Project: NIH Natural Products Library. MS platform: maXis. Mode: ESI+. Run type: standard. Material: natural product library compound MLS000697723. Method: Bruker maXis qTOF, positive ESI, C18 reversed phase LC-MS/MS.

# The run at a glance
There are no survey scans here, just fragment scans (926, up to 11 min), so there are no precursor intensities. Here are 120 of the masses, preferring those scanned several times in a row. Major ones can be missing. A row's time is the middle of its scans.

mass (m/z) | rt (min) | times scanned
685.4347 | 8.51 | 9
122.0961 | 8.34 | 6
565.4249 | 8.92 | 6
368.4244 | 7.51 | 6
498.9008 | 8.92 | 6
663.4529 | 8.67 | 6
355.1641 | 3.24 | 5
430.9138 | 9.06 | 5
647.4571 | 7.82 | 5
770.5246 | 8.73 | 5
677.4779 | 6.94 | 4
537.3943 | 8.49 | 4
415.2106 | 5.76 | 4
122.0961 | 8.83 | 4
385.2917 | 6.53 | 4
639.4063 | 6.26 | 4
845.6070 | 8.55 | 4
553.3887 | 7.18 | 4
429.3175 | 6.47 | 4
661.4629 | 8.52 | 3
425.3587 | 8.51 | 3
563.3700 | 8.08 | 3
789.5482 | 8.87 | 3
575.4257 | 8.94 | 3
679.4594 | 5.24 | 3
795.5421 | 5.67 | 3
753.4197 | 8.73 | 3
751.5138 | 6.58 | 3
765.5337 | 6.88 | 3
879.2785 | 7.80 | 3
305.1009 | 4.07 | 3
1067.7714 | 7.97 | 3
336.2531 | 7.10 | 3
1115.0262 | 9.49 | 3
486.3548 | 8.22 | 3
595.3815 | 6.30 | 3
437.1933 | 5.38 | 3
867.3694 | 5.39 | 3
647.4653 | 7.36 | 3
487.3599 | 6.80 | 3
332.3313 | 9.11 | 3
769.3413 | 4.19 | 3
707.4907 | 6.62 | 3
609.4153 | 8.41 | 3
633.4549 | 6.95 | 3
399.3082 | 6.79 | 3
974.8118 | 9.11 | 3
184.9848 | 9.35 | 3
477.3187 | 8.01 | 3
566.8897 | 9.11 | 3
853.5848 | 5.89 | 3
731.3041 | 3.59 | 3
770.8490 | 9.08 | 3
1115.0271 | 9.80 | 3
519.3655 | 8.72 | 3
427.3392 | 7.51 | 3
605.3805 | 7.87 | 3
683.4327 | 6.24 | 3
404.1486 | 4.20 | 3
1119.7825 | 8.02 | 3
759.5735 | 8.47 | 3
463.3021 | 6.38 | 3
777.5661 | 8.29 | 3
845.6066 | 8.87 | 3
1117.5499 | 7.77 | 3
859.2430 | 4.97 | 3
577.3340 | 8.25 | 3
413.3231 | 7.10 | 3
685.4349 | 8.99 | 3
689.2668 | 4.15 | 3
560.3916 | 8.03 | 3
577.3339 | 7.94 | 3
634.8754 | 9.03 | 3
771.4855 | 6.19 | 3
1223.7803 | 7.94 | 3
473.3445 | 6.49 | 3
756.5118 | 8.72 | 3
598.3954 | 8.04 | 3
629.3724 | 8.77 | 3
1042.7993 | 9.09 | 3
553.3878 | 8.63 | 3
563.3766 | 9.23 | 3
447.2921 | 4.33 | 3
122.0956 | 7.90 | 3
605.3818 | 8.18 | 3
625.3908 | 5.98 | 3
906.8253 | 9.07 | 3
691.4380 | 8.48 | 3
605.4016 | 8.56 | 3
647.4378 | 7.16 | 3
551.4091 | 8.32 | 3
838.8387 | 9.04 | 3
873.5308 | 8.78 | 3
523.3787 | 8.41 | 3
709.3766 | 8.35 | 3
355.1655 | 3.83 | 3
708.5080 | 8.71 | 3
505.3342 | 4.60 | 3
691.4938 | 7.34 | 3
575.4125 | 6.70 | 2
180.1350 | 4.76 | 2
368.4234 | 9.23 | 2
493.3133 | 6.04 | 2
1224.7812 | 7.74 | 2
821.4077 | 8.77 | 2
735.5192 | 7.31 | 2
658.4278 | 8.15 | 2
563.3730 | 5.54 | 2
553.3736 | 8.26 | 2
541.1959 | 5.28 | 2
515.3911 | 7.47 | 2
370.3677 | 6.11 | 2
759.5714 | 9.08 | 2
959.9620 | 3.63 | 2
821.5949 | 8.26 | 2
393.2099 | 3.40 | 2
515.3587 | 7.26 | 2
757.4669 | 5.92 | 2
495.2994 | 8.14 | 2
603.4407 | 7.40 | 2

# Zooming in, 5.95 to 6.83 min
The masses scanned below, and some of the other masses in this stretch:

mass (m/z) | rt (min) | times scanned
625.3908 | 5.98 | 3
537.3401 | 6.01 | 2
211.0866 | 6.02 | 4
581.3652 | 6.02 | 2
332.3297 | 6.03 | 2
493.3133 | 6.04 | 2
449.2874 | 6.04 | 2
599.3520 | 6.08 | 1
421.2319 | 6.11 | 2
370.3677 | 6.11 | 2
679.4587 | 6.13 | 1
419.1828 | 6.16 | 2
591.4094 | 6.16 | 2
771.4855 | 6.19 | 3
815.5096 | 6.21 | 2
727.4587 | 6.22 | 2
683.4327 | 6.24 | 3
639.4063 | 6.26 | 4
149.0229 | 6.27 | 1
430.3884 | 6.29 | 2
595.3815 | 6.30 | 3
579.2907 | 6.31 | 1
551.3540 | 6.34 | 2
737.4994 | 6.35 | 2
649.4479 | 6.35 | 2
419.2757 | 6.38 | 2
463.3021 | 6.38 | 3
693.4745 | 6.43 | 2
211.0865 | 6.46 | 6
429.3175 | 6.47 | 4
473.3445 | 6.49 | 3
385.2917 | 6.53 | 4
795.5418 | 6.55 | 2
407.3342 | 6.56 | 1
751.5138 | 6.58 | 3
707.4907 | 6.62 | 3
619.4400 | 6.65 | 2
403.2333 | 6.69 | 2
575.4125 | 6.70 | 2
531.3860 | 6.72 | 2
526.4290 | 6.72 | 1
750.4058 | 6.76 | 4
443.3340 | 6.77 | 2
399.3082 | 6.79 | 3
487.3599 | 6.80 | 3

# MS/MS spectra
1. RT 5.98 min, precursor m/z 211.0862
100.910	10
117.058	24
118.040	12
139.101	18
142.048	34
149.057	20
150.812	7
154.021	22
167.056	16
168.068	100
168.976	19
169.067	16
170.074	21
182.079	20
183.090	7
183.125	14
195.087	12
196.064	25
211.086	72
Ion C13H11N2O+, likely [M+H]+ of C13H10N2O; structure open.

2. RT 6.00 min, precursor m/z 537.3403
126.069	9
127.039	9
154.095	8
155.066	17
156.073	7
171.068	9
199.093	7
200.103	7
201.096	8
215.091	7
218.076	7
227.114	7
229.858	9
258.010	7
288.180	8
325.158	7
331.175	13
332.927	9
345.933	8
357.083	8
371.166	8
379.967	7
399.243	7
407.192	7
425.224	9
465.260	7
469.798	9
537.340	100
Tentative composition C28H50NaO8+.

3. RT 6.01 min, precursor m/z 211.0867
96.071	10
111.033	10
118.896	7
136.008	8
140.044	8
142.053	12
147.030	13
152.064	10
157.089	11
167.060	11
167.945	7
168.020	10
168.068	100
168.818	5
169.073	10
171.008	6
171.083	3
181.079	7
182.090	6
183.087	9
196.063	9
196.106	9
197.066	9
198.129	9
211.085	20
Ion C13H11N2O+, likely [M+H]+ of C13H10N2O; structure open.
Fragment ions: 211.085 C13H11N2O+ precursor; 181.079 C12H9N2+ (loss of CH2O); 167.060 C11H7N2+ (loss of C2H4O)
Structure candidates for C13H10N2O [M+H]+, most likely first: 2-Methoxyphenazine, COc1ccc2nc3ccccc3nc2c1 (12%); 1-Methoxyphenazine, COc1cccc2nc3ccccc3nc12 (10%); Pyocyanin, C[n+]1c2ccccc2nc2c([O-])cccc21 (7%); other (71%)

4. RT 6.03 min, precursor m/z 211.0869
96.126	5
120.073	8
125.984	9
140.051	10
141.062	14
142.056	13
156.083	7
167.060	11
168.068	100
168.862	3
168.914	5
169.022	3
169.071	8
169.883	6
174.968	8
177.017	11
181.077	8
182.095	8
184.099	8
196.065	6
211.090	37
Ion C13H11N2O+, likely [M+H]+ of C13H10N2O; structure open.
Fragment ions: 181.077 C12H9N2+ (loss of CH2O); 167.060 C11H7N2+ (loss of C2H4O); 156.083 C11H10N+ (loss of C2HNO); 140.051 C10H6N+ (loss of C3H5NO)
Structure candidates for C13H10N2O [M+H]+, most likely first: 2-Methoxyphenazine, COc1ccc2nc3ccccc3nc2c1 (18%); 1-Methoxyphenazine, COc1cccc2nc3ccccc3nc12 (9%); methoxy-PEPy, COc1cncc(C#Cc2ccccn2)c1 (9%); other (64%)

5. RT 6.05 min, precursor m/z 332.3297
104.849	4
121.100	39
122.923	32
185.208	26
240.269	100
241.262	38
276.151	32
[M]+ of C23H42N; a weak lead is Benzyl-dimethyl-tetradecylammonium, CCCCCCCCCCCCCC[N+](C)(C)Cc1ccccc1 or something close to it. Class: Benzene and substituted derivatives.
Fragment ions: 240.269 C16H34N+ (loss of C7H8); 121.100 C9H13+

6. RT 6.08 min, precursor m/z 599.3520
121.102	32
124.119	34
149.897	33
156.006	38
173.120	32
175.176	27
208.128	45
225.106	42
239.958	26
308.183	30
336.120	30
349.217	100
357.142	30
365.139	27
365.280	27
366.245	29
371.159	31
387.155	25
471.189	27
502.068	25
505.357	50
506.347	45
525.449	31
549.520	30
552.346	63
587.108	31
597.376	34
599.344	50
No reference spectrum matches. No formula scored well. By mass alone: 121.102 C9H13+.

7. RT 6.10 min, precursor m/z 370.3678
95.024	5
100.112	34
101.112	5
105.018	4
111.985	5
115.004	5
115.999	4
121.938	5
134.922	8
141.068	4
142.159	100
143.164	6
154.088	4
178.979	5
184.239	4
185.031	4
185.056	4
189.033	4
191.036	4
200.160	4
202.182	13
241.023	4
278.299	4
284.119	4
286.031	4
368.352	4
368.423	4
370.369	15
Tentative composition C23H48NO2+. A better scan would help confirm this.
Fragment ions: 370.369 C23H48NO2+ precursor; 202.182 C11H24NO2+; 142.159 C9H20N+; 100.112 C6H14N+

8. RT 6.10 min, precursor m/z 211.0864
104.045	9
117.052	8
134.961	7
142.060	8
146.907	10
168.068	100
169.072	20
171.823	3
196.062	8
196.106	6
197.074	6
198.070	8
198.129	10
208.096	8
Ion C13H11N2O+, likely [M+H]+ of C13H10N2O; structure open.
Structure candidates for C13H10N2O [M+H]+, most likely first: Pyocyanin, C[n+]1c2ccccc2nc2c([O-])cccc21 (22%); 2-Methoxyphenazine, COc1ccc2nc3ccccc3nc2c1 (11%); other (67%)

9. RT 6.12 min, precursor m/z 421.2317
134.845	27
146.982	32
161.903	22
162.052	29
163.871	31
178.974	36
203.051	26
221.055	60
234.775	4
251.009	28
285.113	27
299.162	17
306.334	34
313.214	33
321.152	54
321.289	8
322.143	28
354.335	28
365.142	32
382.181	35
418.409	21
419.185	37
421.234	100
[M+Na]+ of C18H39O7P; a weak lead is Tri(butoxyethyl)phosphate, CCCCOCCOP(=O)(OCCOCCCC)OCCOCCCC or something close to it. Much of the strong signal is not assigned to this ion.

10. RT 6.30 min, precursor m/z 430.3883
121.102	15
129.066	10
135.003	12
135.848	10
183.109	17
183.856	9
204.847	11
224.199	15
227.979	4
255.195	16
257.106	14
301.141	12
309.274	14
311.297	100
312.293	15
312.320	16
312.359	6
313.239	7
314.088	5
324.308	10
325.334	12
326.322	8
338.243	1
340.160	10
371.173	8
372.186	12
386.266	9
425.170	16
Tentative composition C25H52NO4+.
Fragment ions: 312.293 C19H38NO2+; 311.297 C20H39O2+; 224.199 C14H26NO+; 121.102 C9H13+

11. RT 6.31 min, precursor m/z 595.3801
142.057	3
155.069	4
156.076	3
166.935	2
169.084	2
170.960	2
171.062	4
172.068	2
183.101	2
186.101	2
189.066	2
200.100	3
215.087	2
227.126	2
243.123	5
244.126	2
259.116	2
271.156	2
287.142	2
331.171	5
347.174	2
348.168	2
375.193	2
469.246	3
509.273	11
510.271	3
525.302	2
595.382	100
Tentative composition C33H55O9+.

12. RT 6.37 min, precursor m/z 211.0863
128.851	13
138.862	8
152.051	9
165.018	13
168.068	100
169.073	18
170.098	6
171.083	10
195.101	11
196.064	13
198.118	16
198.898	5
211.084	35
Ion C13H11N2O+, likely [M+H]+ of C13H10N2O; structure open.
Fragment ions: 152.051 C11H6N+ (loss of C2H5NO)
Structure candidates for C13H10N2O [M+H]+, most likely first: Pyocyanin, C[n+]1c2ccccc2nc2c([O-])cccc21 (16%); 2-Methoxyphenazine, COc1ccc2nc3ccccc3nc2c1 (7%); other (77%)

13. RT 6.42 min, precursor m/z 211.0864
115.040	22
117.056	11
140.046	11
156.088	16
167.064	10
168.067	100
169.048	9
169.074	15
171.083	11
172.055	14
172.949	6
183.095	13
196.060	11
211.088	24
Ion C13H11N2O+, likely [M+H]+ of C13H10N2O; structure open.
Fragment ions: 211.088 C13H11N2O+ precursor; 171.083 C12H11O+ (loss of CN2)
Structure candidates, most likely first: 2-Methoxyphenazine, COc1ccc2nc3ccccc3nc2c1 as [M+H]+ (18%); Pyocyanin, C[n+]1c2ccccc2nc2c([O-])cccc21 as [M+H]+ (11%); C[n+]1c2ccccc2nc2cc(O)ccc21 as [M]+ (7%); methoxy-PEPy, COc1cncc(C#Cc2ccccn2)c1 as [M+H]+ (4%); other (60%)

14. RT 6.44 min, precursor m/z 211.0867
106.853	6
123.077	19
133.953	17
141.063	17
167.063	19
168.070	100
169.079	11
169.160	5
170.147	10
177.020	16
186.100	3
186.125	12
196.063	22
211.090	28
Ion C13H11N2O+, likely [M+H]+ of C13H10N2O; structure open.

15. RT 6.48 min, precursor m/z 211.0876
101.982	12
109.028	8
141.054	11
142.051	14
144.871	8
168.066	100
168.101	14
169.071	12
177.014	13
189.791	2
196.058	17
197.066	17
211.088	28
Tentative composition C13H11N2O+. A better scan would help confirm this. Much of the strong signal is not assigned to this ion.

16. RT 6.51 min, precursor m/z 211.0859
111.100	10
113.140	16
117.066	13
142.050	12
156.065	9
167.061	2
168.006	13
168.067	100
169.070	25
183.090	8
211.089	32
Ion C13H11N2O+, likely [M+H]+ of C13H10N2O; structure open.
Structure candidates for C13H10N2O [M+H]+, most likely first: 2-Methoxyphenazine, COc1ccc2nc3ccccc3nc2c1 (49%); Pyocyanin, C[n+]1c2ccccc2nc2c([O-])cccc21 (11%); 8-methoxybenzo[f][1,7]naphthyridine, COc1ccc2c(c1)ncc1ncccc12 (5%); other (35%)

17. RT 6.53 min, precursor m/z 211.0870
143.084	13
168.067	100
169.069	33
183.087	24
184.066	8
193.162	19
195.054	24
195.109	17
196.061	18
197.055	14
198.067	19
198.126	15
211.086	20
Ion C13H11N2O+, likely [M+H]+ of C13H10N2O; structure open.

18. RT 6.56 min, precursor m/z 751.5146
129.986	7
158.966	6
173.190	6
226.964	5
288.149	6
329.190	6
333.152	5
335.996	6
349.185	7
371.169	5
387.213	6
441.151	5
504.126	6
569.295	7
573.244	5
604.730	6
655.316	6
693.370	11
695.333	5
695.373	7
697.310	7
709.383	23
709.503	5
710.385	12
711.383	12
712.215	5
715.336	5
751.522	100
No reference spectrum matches. No formula scored well. Mass differences fit C2H2O to 709.503. By mass alone: 173.190 C11H25O+.

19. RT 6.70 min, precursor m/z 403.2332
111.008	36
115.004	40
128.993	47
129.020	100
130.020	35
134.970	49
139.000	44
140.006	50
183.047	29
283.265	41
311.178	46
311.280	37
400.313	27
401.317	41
Tentative composition C20H35O8+. Much of the strong signal is not assigned to this ion.

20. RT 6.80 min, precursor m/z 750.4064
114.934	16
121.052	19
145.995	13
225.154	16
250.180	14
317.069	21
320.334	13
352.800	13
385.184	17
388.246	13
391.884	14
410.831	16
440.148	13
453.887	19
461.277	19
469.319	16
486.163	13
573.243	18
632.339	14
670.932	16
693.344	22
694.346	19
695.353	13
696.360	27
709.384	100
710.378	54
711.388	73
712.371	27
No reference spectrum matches. Formula candidates: C39H60NO13+, score 0.10. Mass differences fit C4H8 to 694.346.

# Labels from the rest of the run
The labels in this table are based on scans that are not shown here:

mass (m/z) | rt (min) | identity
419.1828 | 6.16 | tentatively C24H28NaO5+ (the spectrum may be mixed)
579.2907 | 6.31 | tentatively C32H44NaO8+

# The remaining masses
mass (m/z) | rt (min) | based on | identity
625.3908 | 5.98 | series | probably a PEG-type polymer or detergent, in a series with steps of C2H4O
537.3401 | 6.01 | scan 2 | tentatively C28H50NaO8+, in a PEG-type series, so probably a contaminant
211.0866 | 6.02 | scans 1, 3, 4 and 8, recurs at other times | probably C13H10N2O [M+H]+ (perhaps background, or a peak's tail)
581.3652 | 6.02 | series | probably a PEG-type polymer or detergent, in a series with steps of C2H4O
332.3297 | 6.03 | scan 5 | tentatively Benzyl-dimethyl-tetradecylammonium or an isomer, C23H42N [M]+, usually a lab contaminant
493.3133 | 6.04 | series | probably a PEG-type polymer or detergent, in a series with steps of C2H4O
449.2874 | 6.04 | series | probably a PEG-type polymer or detergent, in a series with steps of C2H4O
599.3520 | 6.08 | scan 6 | unknown
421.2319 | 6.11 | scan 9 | tentatively Tri(butoxyethyl)phosphate or an isomer, C18H39O7P [M+Na]+ (the spectrum may be mixed), usually a lab contaminant
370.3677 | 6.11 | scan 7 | tentatively C23H48NO2+
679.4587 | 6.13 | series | probably a PEG-type polymer or detergent, in a series with steps of C2H4O
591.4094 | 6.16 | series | probably a PEG-type polymer or detergent, in a series with steps of C2H4O
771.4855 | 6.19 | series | probably a PEG-type polymer or detergent, in a series with steps of C2H4O
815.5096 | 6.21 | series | probably a PEG-type polymer or detergent, in a series with steps of C2H4O
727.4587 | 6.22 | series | probably a PEG-type polymer or detergent, in a series with steps of C2H4O
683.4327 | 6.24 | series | probably a PEG-type polymer or detergent, in a series with steps of C2H4O
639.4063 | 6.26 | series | probably a PEG-type polymer or detergent, in a series with steps of C2H4O
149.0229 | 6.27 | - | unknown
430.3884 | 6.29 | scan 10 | tentatively C25H52NO4+
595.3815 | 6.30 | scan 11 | tentatively C33H55O9+, in a PEG-type series, so probably a contaminant
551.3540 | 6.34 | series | probably a PEG-type polymer or detergent, in a series with steps of C2H4O
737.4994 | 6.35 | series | probably a PEG-type polymer or detergent, in a series with steps of C2H4O
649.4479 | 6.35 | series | probably a PEG-type polymer or detergent, in a series with steps of C2H4O
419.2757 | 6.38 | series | probably a PEG-type polymer or detergent, in a series with steps of C2H4O
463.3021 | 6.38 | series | probably a PEG-type polymer or detergent, in a series with steps of C2H4O
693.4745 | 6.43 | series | probably a PEG-type polymer or detergent, in a series with steps of C2H4O
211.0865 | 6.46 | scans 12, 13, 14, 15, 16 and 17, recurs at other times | probably C13H10N2O [M+H]+ (perhaps background, or a peak's tail)
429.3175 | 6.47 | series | probably a PEG-type polymer or detergent, in a series with steps of C2H4O
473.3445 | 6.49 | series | probably a PEG-type polymer or detergent, in a series with steps of C2H4O
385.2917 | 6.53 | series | probably a PEG-type polymer or detergent, in a series with steps of C2H4O
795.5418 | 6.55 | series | probably a PEG-type polymer or detergent, in a series with steps of C2H4O
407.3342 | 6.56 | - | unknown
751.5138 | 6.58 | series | probably a PEG-type polymer or detergent, in a series with steps of C2H4O
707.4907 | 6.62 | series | probably a PEG-type polymer or detergent, in a series with steps of C2H4O
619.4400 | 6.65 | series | probably a PEG-type polymer or detergent, in a series with steps of C2H4O
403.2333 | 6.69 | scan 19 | tentatively C20H35O8+ (the spectrum may be mixed)
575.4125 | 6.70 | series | probably a PEG-type polymer or detergent, in a series with steps of C2H4O
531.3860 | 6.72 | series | probably a PEG-type polymer or detergent, in a series with steps of C2H4O
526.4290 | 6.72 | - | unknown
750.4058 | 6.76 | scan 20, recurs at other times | unknown (perhaps background, or a peak's tail)
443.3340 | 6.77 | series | probably a PEG-type polymer or detergent, in a series with steps of C2H4O
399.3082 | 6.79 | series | probably a PEG-type polymer or detergent, in a series with steps of C2H4O
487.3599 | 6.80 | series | probably a PEG-type polymer or detergent, in a series with steps of C2H4O